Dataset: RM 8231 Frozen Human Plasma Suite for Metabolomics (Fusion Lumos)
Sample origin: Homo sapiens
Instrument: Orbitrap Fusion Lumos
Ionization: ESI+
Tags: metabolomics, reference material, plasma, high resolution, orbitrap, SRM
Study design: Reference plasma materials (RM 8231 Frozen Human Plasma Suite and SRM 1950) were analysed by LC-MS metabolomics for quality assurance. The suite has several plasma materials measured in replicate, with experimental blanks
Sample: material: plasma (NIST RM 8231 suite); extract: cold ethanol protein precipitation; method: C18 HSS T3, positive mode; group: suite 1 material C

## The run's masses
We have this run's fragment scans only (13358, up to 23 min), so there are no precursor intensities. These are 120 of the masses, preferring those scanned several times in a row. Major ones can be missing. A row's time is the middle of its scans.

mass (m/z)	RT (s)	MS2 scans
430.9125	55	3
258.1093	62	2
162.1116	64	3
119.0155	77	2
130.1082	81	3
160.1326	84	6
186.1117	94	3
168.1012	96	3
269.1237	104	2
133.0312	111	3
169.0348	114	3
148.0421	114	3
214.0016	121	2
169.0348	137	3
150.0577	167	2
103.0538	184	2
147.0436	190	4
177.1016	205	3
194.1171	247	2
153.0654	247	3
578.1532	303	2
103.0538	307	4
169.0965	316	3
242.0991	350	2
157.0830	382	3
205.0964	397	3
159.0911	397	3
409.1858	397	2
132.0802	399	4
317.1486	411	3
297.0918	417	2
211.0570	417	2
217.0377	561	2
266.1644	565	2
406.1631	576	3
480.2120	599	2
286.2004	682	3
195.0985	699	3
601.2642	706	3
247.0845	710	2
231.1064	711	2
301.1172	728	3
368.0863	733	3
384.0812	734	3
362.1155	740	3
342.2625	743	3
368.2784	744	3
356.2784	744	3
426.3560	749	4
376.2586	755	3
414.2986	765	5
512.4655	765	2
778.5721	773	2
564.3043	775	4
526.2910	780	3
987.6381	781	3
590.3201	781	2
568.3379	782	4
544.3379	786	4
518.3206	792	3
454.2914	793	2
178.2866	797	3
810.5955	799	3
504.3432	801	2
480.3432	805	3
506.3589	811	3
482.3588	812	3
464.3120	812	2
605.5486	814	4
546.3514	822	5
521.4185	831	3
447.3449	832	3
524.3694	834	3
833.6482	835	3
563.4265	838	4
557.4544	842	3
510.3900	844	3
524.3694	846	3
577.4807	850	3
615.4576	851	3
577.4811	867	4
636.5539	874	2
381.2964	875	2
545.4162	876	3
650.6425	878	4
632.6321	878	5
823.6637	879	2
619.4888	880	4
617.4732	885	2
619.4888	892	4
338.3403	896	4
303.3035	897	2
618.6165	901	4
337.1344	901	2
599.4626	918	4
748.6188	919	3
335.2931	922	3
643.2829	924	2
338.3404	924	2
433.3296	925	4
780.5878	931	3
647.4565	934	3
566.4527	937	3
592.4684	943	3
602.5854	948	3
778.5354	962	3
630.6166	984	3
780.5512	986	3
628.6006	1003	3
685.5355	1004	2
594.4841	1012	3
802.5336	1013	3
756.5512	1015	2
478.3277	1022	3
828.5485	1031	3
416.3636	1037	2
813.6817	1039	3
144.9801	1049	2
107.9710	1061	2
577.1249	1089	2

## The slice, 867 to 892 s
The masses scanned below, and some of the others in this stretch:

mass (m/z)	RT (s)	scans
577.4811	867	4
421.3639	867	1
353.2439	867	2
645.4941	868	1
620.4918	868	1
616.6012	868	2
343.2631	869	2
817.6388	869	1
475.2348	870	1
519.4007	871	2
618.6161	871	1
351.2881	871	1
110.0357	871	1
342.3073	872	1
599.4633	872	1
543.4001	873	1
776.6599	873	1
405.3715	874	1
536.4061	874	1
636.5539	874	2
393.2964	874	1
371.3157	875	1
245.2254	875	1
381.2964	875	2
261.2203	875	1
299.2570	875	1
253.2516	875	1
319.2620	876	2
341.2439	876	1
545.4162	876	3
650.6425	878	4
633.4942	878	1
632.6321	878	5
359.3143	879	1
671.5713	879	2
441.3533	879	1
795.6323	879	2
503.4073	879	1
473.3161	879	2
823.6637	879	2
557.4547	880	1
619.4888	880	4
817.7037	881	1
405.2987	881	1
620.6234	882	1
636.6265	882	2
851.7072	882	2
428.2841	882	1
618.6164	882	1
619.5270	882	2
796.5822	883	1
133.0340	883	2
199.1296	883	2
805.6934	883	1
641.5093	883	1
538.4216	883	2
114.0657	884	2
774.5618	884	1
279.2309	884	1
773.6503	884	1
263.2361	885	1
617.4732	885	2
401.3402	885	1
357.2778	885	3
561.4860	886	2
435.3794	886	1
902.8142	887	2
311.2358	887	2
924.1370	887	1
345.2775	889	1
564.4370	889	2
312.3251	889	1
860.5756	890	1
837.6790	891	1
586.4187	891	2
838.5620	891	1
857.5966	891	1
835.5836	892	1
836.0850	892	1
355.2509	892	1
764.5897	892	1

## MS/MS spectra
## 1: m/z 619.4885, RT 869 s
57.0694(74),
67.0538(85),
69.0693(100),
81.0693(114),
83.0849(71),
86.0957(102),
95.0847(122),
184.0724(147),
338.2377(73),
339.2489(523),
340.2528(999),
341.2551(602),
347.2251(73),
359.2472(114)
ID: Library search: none. Formula: undetermined. Small ions: 95.0847 C7H11+, 86.0957 C5H12N+, 83.0849 C6H11+, 81.0693 C6H9+, 69.0693 C5H9+, 67.0538 C5H7+, 57.0694 C4H9+.

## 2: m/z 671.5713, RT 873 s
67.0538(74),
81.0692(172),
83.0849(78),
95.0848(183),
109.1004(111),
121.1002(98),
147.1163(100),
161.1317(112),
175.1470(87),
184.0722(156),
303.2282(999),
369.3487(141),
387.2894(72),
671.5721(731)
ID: Ion C45H76NaO2+, likely [M+Na]+ of C45H76O2; structure open. Confidence 0.96. Likely class: Steroids and steroid derivatives.
Fragment ions: 67.0538: C5H7+; 81.0692: C6H9+; 83.0849: C6H11+; 95.0848: C7H11+; 109.1004: C8H13+; 121.1002: C9H13+; 147.1163: C11H15+; 161.1317: C12H17+; 175.1470: C13H19+; 303.2282: C18H32NaO2+; 369.3487: C27H45+; 671.5721: C45H76NaO2+ (precursor)

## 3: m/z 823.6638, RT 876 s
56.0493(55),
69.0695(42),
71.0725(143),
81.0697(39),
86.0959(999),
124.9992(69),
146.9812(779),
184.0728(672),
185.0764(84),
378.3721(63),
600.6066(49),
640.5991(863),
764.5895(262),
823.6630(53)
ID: Tentative composition C46H93N2NaO6P+. Confidence 0.58.
Fragment ions: 56.0493: C3H6N+; 69.0695: C5H9+; 86.0959: C5H12N+; 146.9812: C2H5NaO4P+; 640.5991: C43H78NO2+; 764.5895: C43H84NNaO6P+ (C3H9N lost); 823.6630: C46H93N2NaO6P+ (precursor)

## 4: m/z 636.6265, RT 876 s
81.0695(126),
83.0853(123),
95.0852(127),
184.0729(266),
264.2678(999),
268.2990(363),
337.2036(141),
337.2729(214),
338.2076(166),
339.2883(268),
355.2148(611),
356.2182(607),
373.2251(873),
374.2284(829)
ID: ceramide; Cer 18:1;O2/23:0; C41H81NO3; [M+H]+. Double-bond positions are not determined.
Fragment ions: 81.0695: C6H9+; 83.0853: C6H11+; 95.0852: C7H11+; 264.2678: C18H34N+; 268.2990: C18H38N+

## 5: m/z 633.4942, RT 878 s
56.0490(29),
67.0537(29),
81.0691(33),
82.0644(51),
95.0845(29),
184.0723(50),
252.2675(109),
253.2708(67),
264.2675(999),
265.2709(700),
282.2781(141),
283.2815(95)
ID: A weak lead: PE-Cer 32:1;O2, C34H69N2O6P, [M+H]+. Confidence 0.53.
Fragment ions: 82.0644: C5H8N+; 184.0723: C5H15NO4P+; 252.2675: C17H34N+; 264.2675: C18H34N+; 282.2781: C18H36NO+

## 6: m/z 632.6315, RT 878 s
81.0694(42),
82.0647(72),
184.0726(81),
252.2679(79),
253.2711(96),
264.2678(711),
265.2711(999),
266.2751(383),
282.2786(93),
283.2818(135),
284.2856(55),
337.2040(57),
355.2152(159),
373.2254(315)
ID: Cer 18:1;O2/24:0, C42H83NO3, [M+H-H2O]+; ceramide by its class-specific fragments.
Fragment ions: 81.0694: C6H9+; 82.0647: C5H8N+; 252.2679: C17H34N+; 264.2678: C18H34N+

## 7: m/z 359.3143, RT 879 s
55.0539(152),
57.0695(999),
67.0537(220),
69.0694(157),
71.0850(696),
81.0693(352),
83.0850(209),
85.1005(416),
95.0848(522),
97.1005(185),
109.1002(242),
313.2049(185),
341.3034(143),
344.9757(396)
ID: [M+H]+ of MG 18:0, C21H42O4; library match, given at the level the spectrum supports. The spectrum gives chain length, not branching or attachment site.
Fragment ions: 55.0539: C4H7+; 57.0695: C4H9+; 67.0537: C5H7+; 69.0694: C5H9+; 71.0850: C5H11+; 81.0693: C6H9+; 83.0850: C6H11+; 85.1005: C6H13+; 95.0848: C7H11+; 97.1005: C7H13+; 109.1002: C8H13+; 341.3034: C21H41O3+ (H2O lost)

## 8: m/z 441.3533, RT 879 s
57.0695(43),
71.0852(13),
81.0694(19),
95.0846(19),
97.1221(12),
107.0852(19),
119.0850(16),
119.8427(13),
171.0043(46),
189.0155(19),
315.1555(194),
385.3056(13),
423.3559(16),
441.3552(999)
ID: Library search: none. Formula: undetermined. Small ions: 119.0850 C9H11+, 107.0852 C8H11+, 95.0846 C7H11+, 81.0694 C6H9+, 71.0852 C5H11+, 57.0695 C4H9+.

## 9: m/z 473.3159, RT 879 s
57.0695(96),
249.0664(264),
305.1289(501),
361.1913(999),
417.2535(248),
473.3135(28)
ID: Ion C29H46O3P+, likely [M+H]+ of C29H45O3P; structure open. Confidence 0.92. Likely class: Benzene and substituted derivatives.
Chance of each structure for C29H45O3P [M+H]+: 0.25 CC(C)(C)c1ccc(OP(C)(=O)Oc2ccc(C(C)(C)C)cc2C(C)(C)C)c(C(C)(C)C)c1; 0.14 bis(2,4-ditert-butylphenyl) methyl phosphite, COP(Oc1ccc(C(C)(C)C)cc1C(C)(C)C)Oc1ccc(C(C)(C)C)cc1C(C)(C)C; 0.11 Cc1cc(C(C)(C)C)c(OP(O)Oc2ccc(C(C)(C)C)cc2C(C)(C)C)c(C(C)(C)C)c1; 0.50 other
Fragment ions: 57.0695: C4H9+; 249.0664: C13H14O3P+; 305.1289: C17H22O3P+ (C12H24 lost); 361.1913: C21H30O3P+ (C8H16 lost); 417.2535: C25H38O3P+ (C4H8 lost); 473.3135: C29H46O3P+ (precursor)

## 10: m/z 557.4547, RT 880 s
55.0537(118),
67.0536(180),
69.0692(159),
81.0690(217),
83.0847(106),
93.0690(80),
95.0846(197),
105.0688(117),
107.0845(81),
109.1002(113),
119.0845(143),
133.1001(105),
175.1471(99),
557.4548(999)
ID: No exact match. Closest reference: DG 36:6 ([M+H]+ 613.4827), shifted by -56.0262 (-C3H4O). Formula C36H60O4, [M+H]+. The formula is firmer than the structure.
Fragment ions: 55.0537: C4H7+; 67.0536: C5H7+; 69.0692: C5H9+; 81.0690: C6H9+; 83.0847: C6H11+; 93.0690: C7H9+; 95.0846: C7H11+; 105.0688: C8H9+; 107.0845: C8H11+; 109.1002: C8H13+; 119.0845: C9H11+; 133.1001: C10H13+; 175.1471: C13H19+; 557.4548: C36H61O4+ (precursor)

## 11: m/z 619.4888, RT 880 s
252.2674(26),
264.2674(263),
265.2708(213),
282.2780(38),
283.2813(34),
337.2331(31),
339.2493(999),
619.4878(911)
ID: Tentative composition C36H68NaO6+. This scan alone may not settle the call. Confidence 0.69.
Fragment ions: 339.2493: C18H36NaO4+; 619.4878: C36H68NaO6+ (precursor)

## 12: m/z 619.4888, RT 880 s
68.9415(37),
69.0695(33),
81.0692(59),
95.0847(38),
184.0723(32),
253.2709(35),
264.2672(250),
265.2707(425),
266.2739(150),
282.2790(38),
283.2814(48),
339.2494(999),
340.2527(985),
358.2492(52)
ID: Tentative composition C36H68NaO6+. This ion alone may not settle the call. Some main peaks are unassigned, so the spectrum may be mixed.

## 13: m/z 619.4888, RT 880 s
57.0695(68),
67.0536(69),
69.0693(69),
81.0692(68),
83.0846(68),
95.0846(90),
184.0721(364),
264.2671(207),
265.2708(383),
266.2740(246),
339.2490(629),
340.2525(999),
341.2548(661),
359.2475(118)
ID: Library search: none. Formula: undetermined. Small ions: 95.0846 C7H11+, 83.0846 C6H11+, 81.0692 C6H9+, 69.0693 C5H9+, 67.0536 C5H7+, 57.0695 C4H9+.

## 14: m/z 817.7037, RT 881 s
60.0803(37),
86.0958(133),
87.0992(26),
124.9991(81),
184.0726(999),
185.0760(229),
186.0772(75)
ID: A weak lead: SM 42:1;O2, C47H95N2O6P, [M+H]+. The selected precursor is its M+2 isotope peak. Confidence 0.55.

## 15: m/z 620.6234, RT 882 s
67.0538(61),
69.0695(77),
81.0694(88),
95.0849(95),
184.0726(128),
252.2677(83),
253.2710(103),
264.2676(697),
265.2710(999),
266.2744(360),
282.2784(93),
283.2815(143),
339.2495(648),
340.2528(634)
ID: The ion is C41H80NO2+. The selected precursor is its M+2 isotope peak.

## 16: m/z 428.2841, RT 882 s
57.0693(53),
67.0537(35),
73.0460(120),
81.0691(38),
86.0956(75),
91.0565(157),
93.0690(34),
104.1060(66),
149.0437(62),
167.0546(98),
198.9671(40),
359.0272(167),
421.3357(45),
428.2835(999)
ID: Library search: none. Formula: undetermined. Small ions: 149.0437 C5H9O5+, 104.1060 C5H14NO+, 93.0690 C7H9+, 86.0956 C5H12N+, 81.0691 C6H9+, 67.0537 C5H7+, 57.0693 C4H9+. Commonly read as 104.1060 (choline), though other structures fit.

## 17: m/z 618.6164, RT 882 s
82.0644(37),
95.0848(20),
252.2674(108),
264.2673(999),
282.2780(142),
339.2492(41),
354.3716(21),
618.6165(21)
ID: Cer 18:1;O2/23:0, C41H81NO3, [M+H-H2O]+; ceramide by its class-specific fragments. Double-bond positions are not determined.
Fragment ions: 252.2674: C17H34N+; 264.2673: C18H34N+; 282.2780: C18H36NO+; 618.6165: C41H80NO2+ (precursor)

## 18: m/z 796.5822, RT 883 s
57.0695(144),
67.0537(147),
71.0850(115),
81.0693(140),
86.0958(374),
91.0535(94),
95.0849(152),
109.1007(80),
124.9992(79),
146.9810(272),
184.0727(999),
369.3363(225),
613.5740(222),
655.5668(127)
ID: The ion is C45H83NO8P+. Confidence 0.98. Likely class: Glycerophospholipids.
Fragment ions: 57.0695: C4H9+; 67.0537: C5H7+; 71.0850: C5H11+; 81.0693: C6H9+; 86.0958: C5H12N+; 91.0535: C7H7+; 95.0849: C7H11+; 109.1007: C8H13+; 124.9992: C2H6O4P+; 184.0727: C5H15NO4P+; 369.3363: C26H43N+•; 613.5740: C38H77O5+ (C7H6NO3P lost)

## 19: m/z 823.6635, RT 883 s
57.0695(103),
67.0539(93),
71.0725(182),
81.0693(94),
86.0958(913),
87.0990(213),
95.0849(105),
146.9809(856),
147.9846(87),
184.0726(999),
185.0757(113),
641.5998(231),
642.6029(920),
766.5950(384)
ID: Tentative composition C46H93N2NaO6P+. Confidence 0.80.
Fragment ions: 57.0695: C4H9+; 67.0539: C5H7+; 81.0693: C6H9+; 86.0958: C5H12N+; 95.0849: C7H11+; 146.9809: C2H5NaO4P+

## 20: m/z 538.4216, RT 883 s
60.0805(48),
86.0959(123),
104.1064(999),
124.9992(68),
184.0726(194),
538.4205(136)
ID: Ion C28H61NO6P+, likely [M+H]+ of C28H60NO6P; structure open. Confidence 0.88. Likely class: Glycerophospholipids.
Fragment ions: 60.0805: C3H10N+; 86.0959: C5H12N+; 104.1064: C5H14NO+; 124.9992: C2H6O4P+; 184.0726: C5H15NO4P+; 538.4205: C28H61NO6P+ (precursor)

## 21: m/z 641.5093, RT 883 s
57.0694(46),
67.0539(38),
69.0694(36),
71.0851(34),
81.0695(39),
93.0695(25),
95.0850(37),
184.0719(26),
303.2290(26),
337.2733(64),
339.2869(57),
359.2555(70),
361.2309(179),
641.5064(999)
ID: Tentative composition C39H70NaO5+. This ion alone may not settle the call. Confidence 0.83.
Fragment ions: 57.0694: C4H9+; 67.0539: C5H7+; 69.0694: C5H9+; 71.0851: C5H11+; 81.0695: C6H9+; 93.0695: C7H9+; 95.0850: C7H11+; 303.2290: C20H31O2+; 339.2869: C21H39O3+; 359.2555: C23H35O3+; 641.5064: C39H70NaO5+ (precursor)

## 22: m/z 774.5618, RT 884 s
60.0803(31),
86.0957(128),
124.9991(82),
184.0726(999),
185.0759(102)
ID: The ion is C42H81NO9P+. Confidence 0.95. Likely class: Glycerophospholipids.
Fragment ions: 86.0957: C5H12N+; 124.9991: C2H6O4P+; 184.0726: C5H15NO4P+

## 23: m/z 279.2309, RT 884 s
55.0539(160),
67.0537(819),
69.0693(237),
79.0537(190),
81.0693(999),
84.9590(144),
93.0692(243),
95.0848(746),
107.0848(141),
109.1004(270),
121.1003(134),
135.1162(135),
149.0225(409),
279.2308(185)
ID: A weak lead: FA 18:2;O, C18H32O3, [M+H-H2O]+. Confidence 0.54.
Fragment ions: 55.0539: C4H7+; 67.0537: C5H7+; 69.0693: C5H9+; 79.0537: C6H7+; 81.0693: C6H9+ (C12H22O2 lost); 93.0692: C7H9+ (C11H22O2 lost); 95.0848: C7H11+ (C11H20O2 lost); 107.0848: C8H11+ (C10H20O2 lost); 109.1004: C8H13+ (C10H18O2 lost); 121.1003: C9H13+ (C9H18O2 lost); 135.1162: C10H15+ (C8H16O2 lost); 279.2308: C18H31O2+ (precursor)

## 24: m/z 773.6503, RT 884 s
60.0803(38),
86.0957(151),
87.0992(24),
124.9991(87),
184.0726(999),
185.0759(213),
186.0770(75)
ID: Lipid: SM 39:1;O2 (C44H89N2O6P, [M+H]+).
Fragment ions: 86.0957: C5H12N+; 124.9991: C2H6O4P+; 184.0726: C5H15NO4P+

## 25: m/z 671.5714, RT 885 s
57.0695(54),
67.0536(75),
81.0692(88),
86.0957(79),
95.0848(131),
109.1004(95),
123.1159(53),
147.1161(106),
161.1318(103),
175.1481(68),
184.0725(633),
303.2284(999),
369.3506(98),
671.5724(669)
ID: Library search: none. Formula: undetermined. Small ions: 161.1318 C12H17+, 147.1161 C11H15+, 123.1159 C9H15+, 109.1004 C8H13+, 95.0848 C7H11+, 86.0957 C5H12N+, 81.0692 C6H9+, 67.0536 C5H7+, 57.0695 C4H9+.

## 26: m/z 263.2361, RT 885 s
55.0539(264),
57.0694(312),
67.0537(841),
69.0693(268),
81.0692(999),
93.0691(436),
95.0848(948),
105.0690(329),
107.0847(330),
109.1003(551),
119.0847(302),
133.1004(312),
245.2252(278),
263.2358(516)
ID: The ion is C18H31O+. Confidence 1.00.
Fragment ions: 55.0539: C4H7+; 57.0694: C4H9+; 67.0537: C5H7+ (C13H24O lost); 69.0693: C5H9+ (C13H22O lost); 81.0692: C6H9+ (C12H22O lost); 93.0691: C7H9+ (C11H22O lost); 95.0848: C7H11+ (C11H20O lost); 105.0690: C8H9+ (C10H22O lost); 107.0847: C8H11+ (C10H20O lost); 109.1003: C8H13+ (C10H18O lost); 119.0847: C9H11+ (C9H20O lost); 133.1004: C10H13+ (C8H18O lost); 245.2252: C18H29+ (H2O lost); 263.2358: C18H31O+ (precursor)

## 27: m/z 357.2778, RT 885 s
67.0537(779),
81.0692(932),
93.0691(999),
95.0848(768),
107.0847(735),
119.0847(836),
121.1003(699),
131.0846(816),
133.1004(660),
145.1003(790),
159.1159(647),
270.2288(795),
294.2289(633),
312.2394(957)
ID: Tentative composition C24H37O2+. Confidence 0.78.
Fragment ions: 67.0537: C5H7+; 81.0692: C6H9+; 93.0691: C7H9+; 95.0848: C7H11+; 107.0847: C8H11+; 119.0847: C9H11+; 121.1003: C9H13+; 131.0846: C10H11+; 133.1004: C10H13+; 145.1003: C11H13+; 159.1159: C12H15+ (C12H22O2 lost)

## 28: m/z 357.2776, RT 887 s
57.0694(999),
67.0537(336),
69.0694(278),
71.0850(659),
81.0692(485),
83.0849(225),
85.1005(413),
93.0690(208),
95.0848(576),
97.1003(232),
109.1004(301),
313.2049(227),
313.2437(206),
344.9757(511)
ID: Tentative composition C24H37O2+. Confidence 0.74.
Fragment ions: 57.0694: C4H9+; 67.0537: C5H7+; 69.0694: C5H9+; 71.0850: C5H11+; 81.0692: C6H9+; 83.0849: C6H11+; 85.1005: C6H13+; 93.0690: C7H9+; 95.0848: C7H11+; 97.1003: C7H13+; 109.1004: C8H13+

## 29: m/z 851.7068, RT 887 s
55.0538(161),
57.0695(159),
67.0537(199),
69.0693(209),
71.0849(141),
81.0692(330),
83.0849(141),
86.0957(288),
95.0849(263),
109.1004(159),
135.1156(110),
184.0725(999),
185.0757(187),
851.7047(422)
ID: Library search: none. Formula: undetermined. Small ions: 135.1156 C10H15+, 109.1004 C8H13+, 95.0849 C7H11+, 86.0957 C5H12N+, 83.0849 C6H11+, 81.0692 C6H9+, 71.0849 C5H11+, 69.0693 C5H9+, 67.0537 C5H7+, 57.0695 C4H9+, 55.0538 C4H7+.

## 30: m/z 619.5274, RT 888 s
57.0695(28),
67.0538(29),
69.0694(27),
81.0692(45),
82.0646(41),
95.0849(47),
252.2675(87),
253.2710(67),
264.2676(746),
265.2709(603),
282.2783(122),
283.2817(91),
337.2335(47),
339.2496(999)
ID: Tentative composition C39H71O5+. This scan alone may not settle the call.

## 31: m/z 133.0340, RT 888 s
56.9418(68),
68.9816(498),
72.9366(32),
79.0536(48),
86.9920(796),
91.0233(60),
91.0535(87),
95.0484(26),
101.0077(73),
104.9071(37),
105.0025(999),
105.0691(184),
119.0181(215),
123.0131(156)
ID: Probably not a sample metabolite as such: magnesium adduct ion, MgC3H9O4+. Confidence 0.97.

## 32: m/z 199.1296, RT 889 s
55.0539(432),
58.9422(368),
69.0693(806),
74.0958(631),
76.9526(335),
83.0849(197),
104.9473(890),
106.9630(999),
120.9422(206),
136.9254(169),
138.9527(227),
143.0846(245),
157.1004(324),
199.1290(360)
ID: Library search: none. Formula: undetermined. Small ions: 74.0958 C4H12N+.

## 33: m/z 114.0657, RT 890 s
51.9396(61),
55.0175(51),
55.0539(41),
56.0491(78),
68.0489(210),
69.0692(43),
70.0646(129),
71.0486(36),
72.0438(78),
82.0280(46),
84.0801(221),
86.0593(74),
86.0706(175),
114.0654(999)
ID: Ion C4H8N3O+, likely [M+H]+ of C4H7N3O; structure open.

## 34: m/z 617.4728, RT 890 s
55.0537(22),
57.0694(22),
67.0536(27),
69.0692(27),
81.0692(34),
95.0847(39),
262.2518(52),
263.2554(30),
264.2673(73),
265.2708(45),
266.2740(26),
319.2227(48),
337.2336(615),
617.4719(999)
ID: Tentative composition C36H66NaO6+. Confidence 0.83.
Fragment ions: 67.0536: C5H7+; 69.0692: C5H9+; 81.0692: C6H9+; 95.0847: C7H11+; 319.2227: C18H32NaO3+; 337.2336: C18H34NaO4+; 617.4719: C36H66NaO6+ (precursor)

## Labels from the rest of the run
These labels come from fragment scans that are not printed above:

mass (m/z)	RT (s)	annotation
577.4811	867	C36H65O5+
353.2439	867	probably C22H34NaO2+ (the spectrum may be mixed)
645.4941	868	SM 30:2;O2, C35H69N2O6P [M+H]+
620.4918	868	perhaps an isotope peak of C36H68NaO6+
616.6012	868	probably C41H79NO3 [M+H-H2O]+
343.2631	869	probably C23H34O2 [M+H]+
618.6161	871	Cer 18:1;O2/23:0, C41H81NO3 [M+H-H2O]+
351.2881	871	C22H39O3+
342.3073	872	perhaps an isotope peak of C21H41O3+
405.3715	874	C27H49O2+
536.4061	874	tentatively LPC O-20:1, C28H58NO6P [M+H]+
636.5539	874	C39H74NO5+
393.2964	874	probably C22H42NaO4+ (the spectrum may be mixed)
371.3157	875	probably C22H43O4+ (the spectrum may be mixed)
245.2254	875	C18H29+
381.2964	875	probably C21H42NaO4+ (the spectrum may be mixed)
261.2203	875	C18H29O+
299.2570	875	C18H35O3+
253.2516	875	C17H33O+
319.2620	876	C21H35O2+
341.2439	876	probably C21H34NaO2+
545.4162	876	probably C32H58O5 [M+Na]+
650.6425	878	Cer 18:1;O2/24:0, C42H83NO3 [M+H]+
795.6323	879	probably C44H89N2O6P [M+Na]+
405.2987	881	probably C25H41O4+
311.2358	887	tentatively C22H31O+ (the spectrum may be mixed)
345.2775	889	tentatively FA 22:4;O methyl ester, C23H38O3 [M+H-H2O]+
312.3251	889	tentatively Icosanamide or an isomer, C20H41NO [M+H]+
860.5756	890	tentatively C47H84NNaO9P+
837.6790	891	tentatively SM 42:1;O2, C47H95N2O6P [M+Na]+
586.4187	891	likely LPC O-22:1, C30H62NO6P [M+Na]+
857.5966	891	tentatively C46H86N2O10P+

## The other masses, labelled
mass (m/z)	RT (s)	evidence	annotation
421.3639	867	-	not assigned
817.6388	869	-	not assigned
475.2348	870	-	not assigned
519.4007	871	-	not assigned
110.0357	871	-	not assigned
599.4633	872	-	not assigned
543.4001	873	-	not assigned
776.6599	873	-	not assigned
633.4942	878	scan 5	tentatively PE-Cer 32:1;O2, C34H69N2O6P [M+H]+
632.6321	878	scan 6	Cer 18:1;O2/24:0, C42H83NO3 [M+H-H2O]+
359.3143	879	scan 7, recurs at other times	putatively MG 18:0, C21H42O4 [M+H]+ (perhaps background, or a peak's tail)
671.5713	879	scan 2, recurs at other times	probably C45H76O2 [M+Na]+ (perhaps background, or a peak's tail)
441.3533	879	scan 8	not assigned
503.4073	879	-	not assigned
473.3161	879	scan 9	probably C29H45O3P [M+H]+
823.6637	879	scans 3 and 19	tentatively C46H93N2NaO6P+
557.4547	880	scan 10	probably C36H60O4 [M+H]+
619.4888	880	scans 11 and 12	tentatively C36H68NaO6+
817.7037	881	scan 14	perhaps an isotope peak of C47H96N2O6P+
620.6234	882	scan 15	perhaps an isotope peak of C41H80NO2+
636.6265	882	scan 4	Cer 18:1;O2/23:0, C41H81NO3 [M+H]+
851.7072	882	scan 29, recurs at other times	not assigned (perhaps background, or a peak's tail)
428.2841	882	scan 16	not assigned
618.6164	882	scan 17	Cer 18:1;O2/23:0, C41H81NO3 [M+H-H2O]+
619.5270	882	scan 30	tentatively C39H71O5+
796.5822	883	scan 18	C45H83NO8P+
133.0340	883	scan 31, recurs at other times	probably a magnesium adduct ion (perhaps background, or a peak's tail)
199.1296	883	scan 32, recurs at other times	not assigned (perhaps background, or a peak's tail)
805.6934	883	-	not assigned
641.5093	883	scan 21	tentatively C39H70NaO5+
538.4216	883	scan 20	probably C28H60NO6P [M+H]+
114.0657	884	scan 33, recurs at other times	probably C4H7N3O [M+H]+ (perhaps background, or a peak's tail)
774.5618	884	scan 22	C42H81NO9P+
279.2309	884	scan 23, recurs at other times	tentatively FA 18:2;O, C18H32O3 [M+H-H2O]+ (perhaps background, or a peak's tail)
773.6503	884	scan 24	SM 39:1;O2, C44H89N2O6P [M+H]+
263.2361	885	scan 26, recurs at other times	C18H31O+ (perhaps background, or a peak's tail)
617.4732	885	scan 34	tentatively C36H66NaO6+
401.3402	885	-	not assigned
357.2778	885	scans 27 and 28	tentatively C24H37O2+
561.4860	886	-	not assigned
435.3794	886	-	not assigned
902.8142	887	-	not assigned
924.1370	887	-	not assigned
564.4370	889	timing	probably [M+H]+ of the molecule that gives 586.4187 (likely LPC O-22:1)
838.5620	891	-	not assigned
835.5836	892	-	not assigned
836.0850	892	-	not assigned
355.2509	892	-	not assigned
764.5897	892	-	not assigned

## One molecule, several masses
- At 891 s, 2 masses probably come from one molecule, likely LPC O-22:1 (C30H62NO6P): 586.4187 [M+Na]+ and 564.4370 [M+H]+.